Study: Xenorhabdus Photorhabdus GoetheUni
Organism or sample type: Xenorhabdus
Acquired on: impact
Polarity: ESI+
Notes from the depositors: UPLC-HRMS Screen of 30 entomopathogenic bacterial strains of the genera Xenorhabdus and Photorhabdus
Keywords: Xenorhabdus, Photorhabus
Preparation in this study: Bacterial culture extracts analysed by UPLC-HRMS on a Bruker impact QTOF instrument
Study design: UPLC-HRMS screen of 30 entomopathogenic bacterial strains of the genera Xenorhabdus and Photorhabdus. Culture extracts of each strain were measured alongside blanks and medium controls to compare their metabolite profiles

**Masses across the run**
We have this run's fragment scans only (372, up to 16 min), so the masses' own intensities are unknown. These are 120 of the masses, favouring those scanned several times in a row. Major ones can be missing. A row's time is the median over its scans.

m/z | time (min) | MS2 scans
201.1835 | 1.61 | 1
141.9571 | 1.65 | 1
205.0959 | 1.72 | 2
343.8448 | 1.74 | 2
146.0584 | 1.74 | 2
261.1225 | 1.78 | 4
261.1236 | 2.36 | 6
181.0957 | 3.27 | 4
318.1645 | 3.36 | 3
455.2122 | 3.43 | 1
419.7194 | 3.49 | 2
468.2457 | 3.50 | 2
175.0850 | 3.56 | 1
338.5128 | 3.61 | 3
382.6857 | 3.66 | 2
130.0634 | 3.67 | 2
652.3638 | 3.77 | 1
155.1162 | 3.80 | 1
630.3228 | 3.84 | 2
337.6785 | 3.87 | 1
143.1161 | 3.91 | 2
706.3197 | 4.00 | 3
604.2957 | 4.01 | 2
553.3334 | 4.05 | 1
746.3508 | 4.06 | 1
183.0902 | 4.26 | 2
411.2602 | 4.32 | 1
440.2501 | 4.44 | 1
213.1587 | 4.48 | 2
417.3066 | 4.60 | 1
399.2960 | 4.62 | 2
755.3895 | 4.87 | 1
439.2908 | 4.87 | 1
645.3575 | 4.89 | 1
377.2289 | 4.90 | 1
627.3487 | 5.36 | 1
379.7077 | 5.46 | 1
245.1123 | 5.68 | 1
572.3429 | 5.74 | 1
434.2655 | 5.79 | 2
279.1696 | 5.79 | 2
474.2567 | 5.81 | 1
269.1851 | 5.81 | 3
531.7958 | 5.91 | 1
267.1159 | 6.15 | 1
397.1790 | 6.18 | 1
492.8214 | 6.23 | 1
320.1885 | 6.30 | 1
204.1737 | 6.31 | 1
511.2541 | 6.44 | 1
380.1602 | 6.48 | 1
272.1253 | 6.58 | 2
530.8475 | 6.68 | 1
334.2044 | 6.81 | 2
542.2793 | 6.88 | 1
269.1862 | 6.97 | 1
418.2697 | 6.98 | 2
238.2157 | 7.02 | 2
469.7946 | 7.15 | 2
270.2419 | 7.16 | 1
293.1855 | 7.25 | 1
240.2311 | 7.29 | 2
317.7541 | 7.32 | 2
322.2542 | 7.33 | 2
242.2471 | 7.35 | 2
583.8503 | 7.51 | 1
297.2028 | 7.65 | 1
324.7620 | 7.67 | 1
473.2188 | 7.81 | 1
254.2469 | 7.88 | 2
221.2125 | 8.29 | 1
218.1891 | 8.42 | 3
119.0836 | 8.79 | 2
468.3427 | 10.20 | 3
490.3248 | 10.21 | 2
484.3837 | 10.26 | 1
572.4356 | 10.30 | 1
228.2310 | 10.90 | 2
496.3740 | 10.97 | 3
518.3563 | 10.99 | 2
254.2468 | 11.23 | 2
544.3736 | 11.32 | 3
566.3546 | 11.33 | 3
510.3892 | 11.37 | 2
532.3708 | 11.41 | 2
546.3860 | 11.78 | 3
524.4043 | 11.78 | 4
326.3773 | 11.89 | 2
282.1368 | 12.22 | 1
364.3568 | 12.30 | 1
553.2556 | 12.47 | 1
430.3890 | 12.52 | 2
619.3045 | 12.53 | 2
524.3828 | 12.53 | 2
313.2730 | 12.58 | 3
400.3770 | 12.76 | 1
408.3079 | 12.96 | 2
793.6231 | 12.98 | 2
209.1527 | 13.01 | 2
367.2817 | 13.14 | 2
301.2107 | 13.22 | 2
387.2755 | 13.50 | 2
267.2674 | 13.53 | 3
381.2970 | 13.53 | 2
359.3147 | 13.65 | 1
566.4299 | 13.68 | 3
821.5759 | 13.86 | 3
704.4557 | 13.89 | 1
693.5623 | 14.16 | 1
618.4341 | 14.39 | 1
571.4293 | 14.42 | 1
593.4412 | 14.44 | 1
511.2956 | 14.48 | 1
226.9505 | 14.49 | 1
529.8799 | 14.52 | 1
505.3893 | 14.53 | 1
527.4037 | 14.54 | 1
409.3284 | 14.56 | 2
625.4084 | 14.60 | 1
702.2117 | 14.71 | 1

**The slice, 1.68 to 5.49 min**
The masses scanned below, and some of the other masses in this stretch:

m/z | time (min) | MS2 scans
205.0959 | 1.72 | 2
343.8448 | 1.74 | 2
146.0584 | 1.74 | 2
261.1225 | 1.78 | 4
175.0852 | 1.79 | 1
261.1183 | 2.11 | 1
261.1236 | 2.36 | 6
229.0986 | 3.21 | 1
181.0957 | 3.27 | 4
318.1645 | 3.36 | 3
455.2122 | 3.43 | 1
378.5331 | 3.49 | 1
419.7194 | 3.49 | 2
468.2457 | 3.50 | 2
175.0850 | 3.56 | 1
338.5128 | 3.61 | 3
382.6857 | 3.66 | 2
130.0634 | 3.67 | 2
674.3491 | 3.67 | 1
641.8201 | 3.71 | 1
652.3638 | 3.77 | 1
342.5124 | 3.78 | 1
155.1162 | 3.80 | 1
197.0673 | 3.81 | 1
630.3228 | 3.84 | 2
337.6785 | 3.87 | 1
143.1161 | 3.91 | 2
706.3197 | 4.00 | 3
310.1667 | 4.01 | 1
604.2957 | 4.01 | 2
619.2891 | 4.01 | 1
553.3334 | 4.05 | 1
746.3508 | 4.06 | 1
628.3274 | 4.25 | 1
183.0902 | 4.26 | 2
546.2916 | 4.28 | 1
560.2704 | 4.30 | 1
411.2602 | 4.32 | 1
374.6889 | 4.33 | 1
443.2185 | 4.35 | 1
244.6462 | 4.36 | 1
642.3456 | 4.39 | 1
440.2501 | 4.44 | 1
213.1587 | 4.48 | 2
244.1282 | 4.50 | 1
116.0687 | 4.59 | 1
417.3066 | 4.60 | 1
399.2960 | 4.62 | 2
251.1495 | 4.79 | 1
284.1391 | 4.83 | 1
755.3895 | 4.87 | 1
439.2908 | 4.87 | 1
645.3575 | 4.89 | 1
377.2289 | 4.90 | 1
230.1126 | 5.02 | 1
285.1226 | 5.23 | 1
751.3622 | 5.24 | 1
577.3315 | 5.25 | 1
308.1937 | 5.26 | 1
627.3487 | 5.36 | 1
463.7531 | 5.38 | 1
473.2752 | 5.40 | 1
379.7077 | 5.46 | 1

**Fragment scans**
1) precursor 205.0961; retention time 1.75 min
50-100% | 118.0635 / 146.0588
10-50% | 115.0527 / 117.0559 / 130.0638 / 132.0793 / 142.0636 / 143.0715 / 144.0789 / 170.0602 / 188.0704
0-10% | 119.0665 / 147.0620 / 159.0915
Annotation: Tryptophan, C11H12N2O2, [M+H]+, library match (level 2). SMILES NC(Cc1c[nH]c2ccccc12)C(=O)O.
Peak assignments: 115.0527 C9H7+ | 118.0635 C8H8N+ | 130.0638 C9H8N+ indolylmethyl (quinolinium) | 132.0793 C9H10N+ | 142.0636 C10H8N+ | 144.0789 C10H10N+ | 146.0588 C9H8NO+ | 159.0915 C10H11N2+ tryptophan immonium | 170.0602 C11H8NO+ | 188.0704 C11H10NO2+

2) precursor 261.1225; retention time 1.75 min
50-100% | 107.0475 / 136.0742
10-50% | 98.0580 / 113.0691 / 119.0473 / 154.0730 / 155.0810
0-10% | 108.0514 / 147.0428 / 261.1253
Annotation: Level 2: cyclo(tyrosyl-prolyl) | C14H16N2O3 | [M+H]+ | O=C1C(Cc2ccc(O)cc2)N=C(O)C2CCCN12 Isomers are not excluded.
Peak assignments: 98.0580 C5H8NO+ | 107.0475 C7H7O+ hydroxybenzyl | 113.0691 C5H9N2O+ | 119.0473 C8H7O+ | 136.0742 C8H10NO+ tyrosine immonium | 147.0428 C9H7O2+ | 155.0810 C7H11N2O2+

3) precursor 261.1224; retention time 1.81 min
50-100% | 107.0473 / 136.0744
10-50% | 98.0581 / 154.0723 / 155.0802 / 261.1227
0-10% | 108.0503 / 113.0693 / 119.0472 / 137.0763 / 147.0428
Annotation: Level 2: cyclo(tyrosyl-prolyl) | C14H16N2O3 | [M+H]+ | O=C1C(Cc2ccc(O)cc2)N=C(O)C2CCCN12.
Peak assignments: 98.0581 C5H8NO+ | 107.0473 C7H7O+ hydroxybenzyl | 113.0693 C5H9N2O+ | 119.0472 C8H7O+ | 136.0744 C8H10NO+ tyrosine immonium | 147.0428 C9H7O2+ | 155.0802 C7H11N2O2+ | 261.1227 C14H17N2O3+ precursor

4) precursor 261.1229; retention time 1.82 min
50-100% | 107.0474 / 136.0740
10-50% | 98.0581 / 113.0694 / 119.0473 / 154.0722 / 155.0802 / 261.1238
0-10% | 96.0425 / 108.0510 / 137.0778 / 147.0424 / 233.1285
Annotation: cyclo(tyrosyl-prolyl), C14H16N2O3, [M+H]+, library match (level 2). SMILES C1CCC2C(O)=NC(Cc3ccc(O)cc3)C(=O)N12 Stereochemistry is not determined.
Peak assignments: 96.0425 C5H6NO+ | 98.0581 C5H8NO+ | 107.0474 C7H7O+ hydroxybenzyl | 113.0694 C5H9N2O+ | 119.0473 C8H7O+ | 136.0740 C8H10NO+ tyrosine immonium | 147.0424 C9H7O2+ | 155.0802 C7H11N2O2+ | 233.1285 C13H17N2O2+ | 261.1238 C14H17N2O3+ precursor

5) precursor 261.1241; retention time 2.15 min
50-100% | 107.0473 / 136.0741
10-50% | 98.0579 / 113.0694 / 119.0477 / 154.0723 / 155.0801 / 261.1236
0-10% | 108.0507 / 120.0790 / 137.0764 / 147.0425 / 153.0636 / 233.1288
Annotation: [M+H]+ of cyclo(tyrosyl-prolyl) (C14H16N2O3); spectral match. O=C1C(Cc2ccc(O)cc2)N=C(O)C2CCCN12.
Peak assignments: 98.0579 C5H8NO+ | 107.0473 C7H7O+ hydroxybenzyl | 113.0694 C5H9N2O+ | 119.0477 C8H7O+ | 136.0741 C8H10NO+ tyrosine immonium | 147.0425 C9H7O2+ | 153.0636 C7H9N2O2+ | 155.0801 C7H11N2O2+ | 233.1288 C13H17N2O2+ | 261.1236 C14H17N2O3+ precursor

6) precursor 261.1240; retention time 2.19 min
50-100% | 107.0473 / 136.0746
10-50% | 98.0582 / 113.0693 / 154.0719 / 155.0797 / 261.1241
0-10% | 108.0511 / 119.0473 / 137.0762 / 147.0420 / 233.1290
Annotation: cyclo(tyrosyl-prolyl), C14H16N2O3, [M+H]+, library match (level 2). SMILES N12CCCC1C(O)=NC(Cc1ccc(O)cc1)C2=O.
Peak assignments: 98.0582 C5H8NO+ | 107.0473 C7H7O+ hydroxybenzyl | 113.0693 C5H9N2O+ | 119.0473 C8H7O+ | 136.0746 C8H10NO+ tyrosine immonium | 147.0420 C9H7O2+ | 155.0797 C7H11N2O2+

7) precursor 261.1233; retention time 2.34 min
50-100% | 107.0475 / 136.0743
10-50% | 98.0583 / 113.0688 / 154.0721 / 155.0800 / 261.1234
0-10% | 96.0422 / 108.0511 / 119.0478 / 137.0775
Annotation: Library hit: cyclo(tyrosyl-prolyl); C14H16N2O3; [M+H]+; O=C1C(Cc2ccc(O)cc2)N=C(O)C2CCCN12.
Peak assignments: 98.0583 C5H8NO+ | 107.0475 C7H7O+ hydroxybenzyl | 113.0688 C5H9N2O+ | 119.0478 C8H7O+ | 136.0743 C8H10NO+ tyrosine immonium | 155.0800 C7H11N2O2+ | 261.1234 C14H17N2O3+ precursor

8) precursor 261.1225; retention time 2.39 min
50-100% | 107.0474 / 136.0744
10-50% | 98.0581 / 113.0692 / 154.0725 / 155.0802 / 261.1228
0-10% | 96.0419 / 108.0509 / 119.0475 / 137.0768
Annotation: [M+H]+ of cyclo(tyrosyl-prolyl) (C14H16N2O3); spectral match. O=C1C(Cc2ccc(O)cc2)N=C(O)C2CCCN12.
Peak assignments: 96.0419 C5H6NO+ | 98.0581 C5H8NO+ | 107.0474 C7H7O+ hydroxybenzyl | 113.0692 C5H9N2O+ | 119.0475 C8H7O+ | 136.0744 C8H10NO+ tyrosine immonium | 155.0802 C7H11N2O2+ | 261.1228 C14H17N2O3+ precursor

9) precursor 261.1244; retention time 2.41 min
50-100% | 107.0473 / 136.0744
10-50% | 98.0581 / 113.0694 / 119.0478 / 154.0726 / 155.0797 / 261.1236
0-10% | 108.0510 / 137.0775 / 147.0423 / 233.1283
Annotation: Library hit: cyclo(tyrosyl-prolyl); C14H16N2O3; [M+H]+; N12CCCC1C(O)=NC(Cc1ccc(O)cc1)C2=O.
Peak assignments: 98.0581 C5H8NO+ | 107.0473 C7H7O+ hydroxybenzyl | 113.0694 C5H9N2O+ | 119.0478 C8H7O+ | 136.0744 C8H10NO+ tyrosine immonium | 147.0423 C9H7O2+ | 155.0797 C7H11N2O2+ | 233.1283 C13H17N2O2+ | 261.1236 C14H17N2O3+ precursor

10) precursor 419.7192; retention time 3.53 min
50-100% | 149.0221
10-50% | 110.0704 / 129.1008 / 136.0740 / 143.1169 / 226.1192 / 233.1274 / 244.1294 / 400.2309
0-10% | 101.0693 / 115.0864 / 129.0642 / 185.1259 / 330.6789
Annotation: By mass alone: 115.0864 C5H11N2O+, 101.0693 C4H9N2O+. Formula: undetermined. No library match.

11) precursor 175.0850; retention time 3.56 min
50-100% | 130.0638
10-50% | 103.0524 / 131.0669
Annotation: Neutral losses: CH3NO to 130.0638. Ranked ion formulas (unconfirmed): C10H11N2O+ 0.89. The first would be C10H10N2O as [M+H]+. If C10H11N2O+: fragment formulas: 130.0638 C9H8N+, 103.0524 C8H7+. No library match.

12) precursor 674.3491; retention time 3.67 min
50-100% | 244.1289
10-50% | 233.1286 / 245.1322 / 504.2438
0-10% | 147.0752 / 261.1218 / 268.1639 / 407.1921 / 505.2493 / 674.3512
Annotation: Tentatively CC(N)C(=O)NC(C(=O)N1CCCC1C(=O)NC(Cc1ccc(O)cc1)C(=O)N1CCCC1C(=O)NC(CCC(N)=O)C(=O)O)C(C)C or a related isomer (C32H47N7O9, [M+H]+).
Peak assignments: 147.0752 C5H11N2O3+ | 261.1218 C14H17N2O3+ | 268.1639 C13H22N3O3+ | 674.3512 C32H48N7O9+ precursor

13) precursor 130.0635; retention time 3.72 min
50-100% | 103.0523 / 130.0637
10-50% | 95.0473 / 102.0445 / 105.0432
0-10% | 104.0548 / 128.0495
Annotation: Ion formula probably C9H8N+. May be an in-source fragment.
Peak assignments: 103.0523 C8H7+ | 130.0637 C9H8N+ precursor

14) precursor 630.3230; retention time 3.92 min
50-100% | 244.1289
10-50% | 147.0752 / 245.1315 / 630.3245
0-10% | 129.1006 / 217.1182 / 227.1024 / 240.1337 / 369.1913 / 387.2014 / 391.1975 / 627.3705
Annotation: Ion C30H44N7O8+, likely [M+H]+ of C30H43N7O8; structure open. Likely class: Polypeptides.
Candidates for C30H43N7O8 [M+H]+, with the chance of each: NCCCCC(NC(=O)C1CCC(=O)N1)C(=O)NC(Cc1ccccc1)C(=O)N1CCCC1C(=O)NC(CCC(N)=O)C(=O)O (in silico): 23% | something else: 77%
Peak assignments: 129.1006 C6H13N2O+ | 147.0752 C5H11N2O3+ | 630.3245 C30H44N7O8+ precursor

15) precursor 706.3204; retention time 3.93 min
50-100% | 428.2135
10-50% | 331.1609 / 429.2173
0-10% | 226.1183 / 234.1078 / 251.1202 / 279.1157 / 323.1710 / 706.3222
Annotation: Ion C32H48N7O9S+, likely [M+H]+ of C32H47N7O9S; structure open.
Candidates for C32H47N7O9S [M+H]+, with the chance of each: CSCCC(N)C(=O)NC(Cc1ccccc1)C(=O)N1CCCC1C(=O)N1CCCC1C(=O)NC(CCC(N)=O)C(=O)NC(CO)C(=O)O (in silico): 21% | something else: 79%

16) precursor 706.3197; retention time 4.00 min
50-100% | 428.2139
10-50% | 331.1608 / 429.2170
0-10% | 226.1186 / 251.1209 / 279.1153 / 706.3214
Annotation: Ion C32H48N7O9S+, likely [M+H]+ of C32H47N7O9S; structure open.
Candidates for C32H47N7O9S [M+H]+, with the chance of each: CSCCC(N)C(=O)NC(Cc1ccccc1)C(=O)N1CCCC1C(=O)N1CCCC1C(=O)NC(CCC(N)=O)C(=O)NC(CO)C(=O)O (in silico): 21% | something else: 79%

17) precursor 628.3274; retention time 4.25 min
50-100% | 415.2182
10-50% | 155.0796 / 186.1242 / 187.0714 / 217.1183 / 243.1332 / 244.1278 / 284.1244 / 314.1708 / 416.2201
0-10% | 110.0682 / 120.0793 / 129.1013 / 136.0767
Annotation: Ion C27H46N7O10+, likely [M+H]+ of C27H45N7O10; structure open.
Candidates for C27H45N7O10 [M+H]+, with the chance of each: CCC(C)C(NC(=O)C(CCC(=O)O)NC(=O)CNC(=O)C1CCCN1C(=O)C(NC(=O)C(N)CC(N)=O)C(C)C)C(=O)O (in silico): 8% | CC(C)CC(NC(=O)C(CCC(=O)O)NC(=O)CNC(=O)C1CCCN1C(=O)C(NC(=O)C(N)CC(N)=O)C(C)C)C(=O)O (in silico): 3% | something else: 89%
Peak assignments: 120.0793 C8H10N+ | 129.1013 C6H13N2O+ | 155.0796 C7H11N2O2+ | 186.1242 C13H16N+

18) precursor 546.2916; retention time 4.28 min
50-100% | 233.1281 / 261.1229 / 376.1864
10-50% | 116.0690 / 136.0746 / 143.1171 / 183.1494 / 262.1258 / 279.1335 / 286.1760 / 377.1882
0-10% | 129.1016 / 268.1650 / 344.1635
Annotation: Ion C27H40N5O7+, likely [M+H]+ of C27H39N5O7; structure open.
Candidates for C27H39N5O7 [M+H]+, with the chance of each: CC(N)C(=O)NC(C(=O)N1CCCC1C(=O)NC(Cc1ccc(O)cc1)C(=O)N1CCCC1C(=O)O)C(C)C: 9% | CCC(C)C(NC(=O)CN)C(=O)N1CCCC1C(=O)NC(Cc1ccc(O)cc1)C(=O)N1CCCC1C(=O)O (in silico): 3% | something else: 88%
Peak assignments: 116.0690 C5H10NO2+ | 129.1016 C6H13N2O+ | 136.0746 C8H10NO+ | 143.1171 C7H15N2O+ | 183.1494 C10H19N2O+ | 344.1635 C16H26NO7+

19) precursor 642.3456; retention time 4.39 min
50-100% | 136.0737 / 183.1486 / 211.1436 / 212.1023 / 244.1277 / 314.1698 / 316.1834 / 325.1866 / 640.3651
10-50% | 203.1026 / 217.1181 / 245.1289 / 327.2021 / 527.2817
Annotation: Ion C28H48N7O10+, likely [M+H]+ of C28H47N7O10; structure open. A better scan would help confirm this.
Peak assignments: 136.0737 C8H10NO+ | 183.1486 C10H19N2O+ | 211.1436 C11H19N2O2+

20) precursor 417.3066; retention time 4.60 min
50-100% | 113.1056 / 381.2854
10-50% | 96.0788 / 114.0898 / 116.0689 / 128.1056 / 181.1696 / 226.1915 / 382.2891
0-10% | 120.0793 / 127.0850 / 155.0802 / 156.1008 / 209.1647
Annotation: Neutral losses: 2 H2O to 381.2854. By mass alone: 116.0689 C5H10NO2+, 113.1056 C6H13N2+. Ranked ion formulas (unconfirmed): C25H41N2O3+ 0.32. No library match.

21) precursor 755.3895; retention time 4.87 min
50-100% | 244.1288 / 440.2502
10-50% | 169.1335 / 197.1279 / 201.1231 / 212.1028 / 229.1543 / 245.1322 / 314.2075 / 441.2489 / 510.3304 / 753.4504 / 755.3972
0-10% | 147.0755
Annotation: Ion C33H55N8O12+, likely [M+H]+ of C33H54N8O12; structure open. A better scan would help confirm this.
Peak assignments: 147.0755 C5H11N2O3+ | 169.1335 C9H17N2O+ | 197.1279 C10H17N2O2+ | 201.1231 C9H17N2O3+

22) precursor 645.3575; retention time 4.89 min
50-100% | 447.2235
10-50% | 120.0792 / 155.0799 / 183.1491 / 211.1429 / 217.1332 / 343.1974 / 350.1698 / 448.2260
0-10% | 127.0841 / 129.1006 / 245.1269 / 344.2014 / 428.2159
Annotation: Ion C32H49N6O8+, likely [M+H]+ of C32H48N6O8; structure open. Likely class: Polypeptides. A better scan would help confirm this.
Candidates for C32H48N6O8 [M+H]+, with the chance of each: CC(C)C(N)C(=O)NC(C(=O)N1CCCC1C(=O)N1CCCC1C(=O)NC(Cc1ccccc1)C(=O)NC(CO)C(=O)O)C(C)C (in silico): 7% | CCC(N)C(=O)NC(C(=O)N1CCCC1C(=O)N1CCCC1C(=O)NC(Cc1ccccc1)C(=O)NC(CO)C(=O)O)C(C)CC (in silico): 4% | something else: 89%
Peak assignments: 120.0792 C8H10N+ | 129.1006 C6H13N2O+ | 155.0799 C7H11N2O2+ | 183.1491 C10H19N2O+ | 211.1429 C11H19N2O2+ | 217.1332 C13H17N2O+ | 245.1269 C14H17N2O2+ | 428.2159 C23H30N3O5+ | 447.2235 C22H31N4O6+

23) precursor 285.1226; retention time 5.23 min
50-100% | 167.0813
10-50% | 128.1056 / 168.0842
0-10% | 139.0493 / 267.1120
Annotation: Ion formula probably C16H17N2O3+.
Peak assignments: 139.0493 C6H7N2O2+ | 167.0813 C8H11N2O2+ | 267.1120 C16H15N2O2+

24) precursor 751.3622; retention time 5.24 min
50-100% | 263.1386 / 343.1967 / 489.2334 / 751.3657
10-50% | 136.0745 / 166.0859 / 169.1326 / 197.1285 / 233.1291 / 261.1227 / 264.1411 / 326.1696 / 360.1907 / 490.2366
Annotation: Tentatively CC(C)C(NC(=O)C1CCCN1C(=O)C(N)Cc1ccc(O)cc1)C(=O)NC(CCC(=O)O)C(=O)N1CCCC1C(=O)NC(Cc1ccccc1)C(=O)O or a related isomer (C38H50N6O10, [M+H]+).
Peak assignments: 136.0745 C8H10NO+ | 166.0859 C9H12NO2+ | 169.1326 C9H17N2O+ | 233.1291 C18H17+ | 751.3657 C38H51N6O10+ precursor

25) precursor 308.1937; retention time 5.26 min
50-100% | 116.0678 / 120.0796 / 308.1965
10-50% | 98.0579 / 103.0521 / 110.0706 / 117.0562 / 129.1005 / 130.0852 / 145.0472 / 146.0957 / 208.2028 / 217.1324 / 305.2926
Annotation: By mass alone: 116.0678 C5H10NO2+. Ranked ion formulas (unconfirmed): C16H26N3O3+ 0.09. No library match.

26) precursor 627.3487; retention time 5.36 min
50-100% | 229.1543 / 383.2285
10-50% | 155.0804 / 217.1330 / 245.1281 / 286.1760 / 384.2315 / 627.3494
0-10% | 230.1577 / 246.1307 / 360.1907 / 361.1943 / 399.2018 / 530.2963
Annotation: Likely Isoleucine, L-prolyl-phenylalanyl-prolylglycyl-prolyl-, CCC(C)C(NC(=O)C1CCCN1C(=O)CNC(=O)C1CCCN1C(=O)C(Cc1ccccc1)NC(=O)C1CCCN1)C(=O)O or a close isomer (C32H46N6O7, [M+H]+).
Peak assignments: 155.0804 C7H11N2O2+ | 217.1330 C13H17N2O+ | 399.2018 C21H27N4O4+ | 530.2963 C27H40N5O6+ | 627.3494 C32H47N6O7+ precursor

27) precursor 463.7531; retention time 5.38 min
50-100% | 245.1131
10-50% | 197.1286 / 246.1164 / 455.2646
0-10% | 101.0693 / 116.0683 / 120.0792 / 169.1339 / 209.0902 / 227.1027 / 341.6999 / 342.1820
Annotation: By mass alone: 169.1339 C9H17N2O+, 116.0683 C5H10NO2+, 101.0693 C4H9N2O+. Formula: undetermined. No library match.

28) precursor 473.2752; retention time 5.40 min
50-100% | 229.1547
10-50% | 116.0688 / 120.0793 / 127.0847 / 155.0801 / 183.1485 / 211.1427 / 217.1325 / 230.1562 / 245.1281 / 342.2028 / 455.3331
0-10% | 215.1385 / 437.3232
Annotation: Ion C25H37N4O5+, likely [M+H]+ of C25H36N4O5; structure open. Likely class: Polypeptides. A better scan would help confirm this.
Candidates for C25H36N4O5 [M+H]+, with the chance of each: CCC(C)C(NC(=O)C1CCCN1C(=O)C(Cc1ccccc1)NC(=O)C1CCCN1)C(=O)O (in silico): 15% | CC(C)CC(NC(=O)C1CCCN1C(=O)C(Cc1ccccc1)NC(=O)C1CCCN1)C(=O)O (in silico): 3% | something else: 82%
Peak assignments: 116.0688 C5H10NO2+ | 120.0793 C8H10N+ | 127.0847 C6H11N2O+ | 155.0801 C7H11N2O2+ | 183.1485 C10H19N2O+ | 211.1427 C11H19N2O2+ | 215.1385 C10H19N2O3+ | 217.1325 C13H17N2O+

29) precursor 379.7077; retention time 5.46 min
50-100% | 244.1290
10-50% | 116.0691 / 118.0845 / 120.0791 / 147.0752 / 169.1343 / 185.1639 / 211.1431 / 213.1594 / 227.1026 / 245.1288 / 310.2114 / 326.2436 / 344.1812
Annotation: By mass alone: 118.0845 C5H12NO2+, 116.0691 C5H10NO2+. Formula: undetermined. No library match.

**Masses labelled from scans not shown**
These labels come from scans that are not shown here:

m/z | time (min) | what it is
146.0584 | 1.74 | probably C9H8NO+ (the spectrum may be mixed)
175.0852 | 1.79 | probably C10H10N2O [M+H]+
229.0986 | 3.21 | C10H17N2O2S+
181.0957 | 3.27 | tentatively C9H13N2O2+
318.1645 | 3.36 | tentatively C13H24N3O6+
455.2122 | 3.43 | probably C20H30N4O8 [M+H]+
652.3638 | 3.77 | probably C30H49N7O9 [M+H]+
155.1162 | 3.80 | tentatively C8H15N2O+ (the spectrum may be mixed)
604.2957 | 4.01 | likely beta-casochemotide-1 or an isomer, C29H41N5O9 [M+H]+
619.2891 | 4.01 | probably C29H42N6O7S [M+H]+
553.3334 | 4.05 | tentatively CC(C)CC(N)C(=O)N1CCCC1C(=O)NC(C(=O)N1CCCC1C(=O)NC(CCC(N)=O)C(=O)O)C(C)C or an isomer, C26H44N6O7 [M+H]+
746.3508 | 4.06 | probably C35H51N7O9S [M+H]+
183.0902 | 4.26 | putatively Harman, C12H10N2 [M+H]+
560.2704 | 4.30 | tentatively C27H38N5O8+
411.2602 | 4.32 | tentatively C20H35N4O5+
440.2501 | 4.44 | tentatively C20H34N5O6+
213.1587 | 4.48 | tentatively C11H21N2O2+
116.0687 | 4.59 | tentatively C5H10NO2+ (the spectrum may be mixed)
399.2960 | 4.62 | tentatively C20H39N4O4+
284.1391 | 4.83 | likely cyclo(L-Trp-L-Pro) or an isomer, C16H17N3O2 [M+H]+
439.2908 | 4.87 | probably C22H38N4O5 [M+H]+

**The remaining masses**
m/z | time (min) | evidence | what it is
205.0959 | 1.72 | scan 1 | putatively Tryptophan, C11H12N2O2 [M+H]+
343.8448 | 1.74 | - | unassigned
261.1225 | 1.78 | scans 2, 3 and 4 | putatively cyclo(tyrosyl-prolyl), C14H16N2O3 [M+H]+
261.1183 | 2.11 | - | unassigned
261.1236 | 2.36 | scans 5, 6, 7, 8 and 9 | putatively cyclo(tyrosyl-prolyl), C14H16N2O3 [M+H]+
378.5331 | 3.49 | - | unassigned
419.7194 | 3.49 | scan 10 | unassigned
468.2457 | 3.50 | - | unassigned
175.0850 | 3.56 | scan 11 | unassigned
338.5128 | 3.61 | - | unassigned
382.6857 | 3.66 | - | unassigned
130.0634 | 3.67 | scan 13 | tentatively C9H8N+
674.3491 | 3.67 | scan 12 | tentatively CC(N)C(=O)NC(C(=O)N1CCCC1C(=O)NC(Cc1ccc(O)cc1)C(=O)N1CCCC1C(=O)NC(CCC(N)=O)C(=O)O)C(C)C or an isomer, C32H47N7O9 [M+H]+
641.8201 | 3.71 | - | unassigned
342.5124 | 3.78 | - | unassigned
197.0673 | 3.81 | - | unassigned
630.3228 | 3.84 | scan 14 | probably C30H43N7O8 [M+H]+
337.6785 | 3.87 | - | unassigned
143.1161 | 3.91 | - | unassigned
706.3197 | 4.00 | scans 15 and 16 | probably C32H47N7O9S [M+H]+
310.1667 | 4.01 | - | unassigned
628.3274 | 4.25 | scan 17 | probably C27H45N7O10 [M+H]+
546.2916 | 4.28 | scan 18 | probably C27H39N5O7 [M+H]+
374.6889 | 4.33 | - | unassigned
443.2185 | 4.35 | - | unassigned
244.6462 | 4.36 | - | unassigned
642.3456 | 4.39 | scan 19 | probably C28H47N7O10 [M+H]+
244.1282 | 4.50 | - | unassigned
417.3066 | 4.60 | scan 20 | unassigned
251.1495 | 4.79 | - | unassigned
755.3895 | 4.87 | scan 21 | probably C33H54N8O12 [M+H]+
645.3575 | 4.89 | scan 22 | probably C32H48N6O8 [M+H]+
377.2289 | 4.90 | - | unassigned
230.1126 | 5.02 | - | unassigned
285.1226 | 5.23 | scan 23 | tentatively C16H17N2O3+
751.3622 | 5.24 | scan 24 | tentatively CC(C)C(NC(=O)C1CCCN1C(=O)C(N)Cc1ccc(O)cc1)C(=O)NC(CCC(=O)O)C(=O)N1CCCC1C(=O)NC(Cc1ccccc1)C(=O)O or an isomer, C38H50N6O10 [M+H]+
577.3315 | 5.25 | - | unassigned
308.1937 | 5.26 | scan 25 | unassigned
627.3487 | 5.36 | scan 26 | likely Isoleucine, L-prolyl-phenylalanyl-prolylglycyl-prolyl- or an isomer, C32H46N6O7 [M+H]+
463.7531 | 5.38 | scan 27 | unassigned
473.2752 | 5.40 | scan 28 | probably C25H36N4O5 [M+H]+
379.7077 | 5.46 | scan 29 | unassigned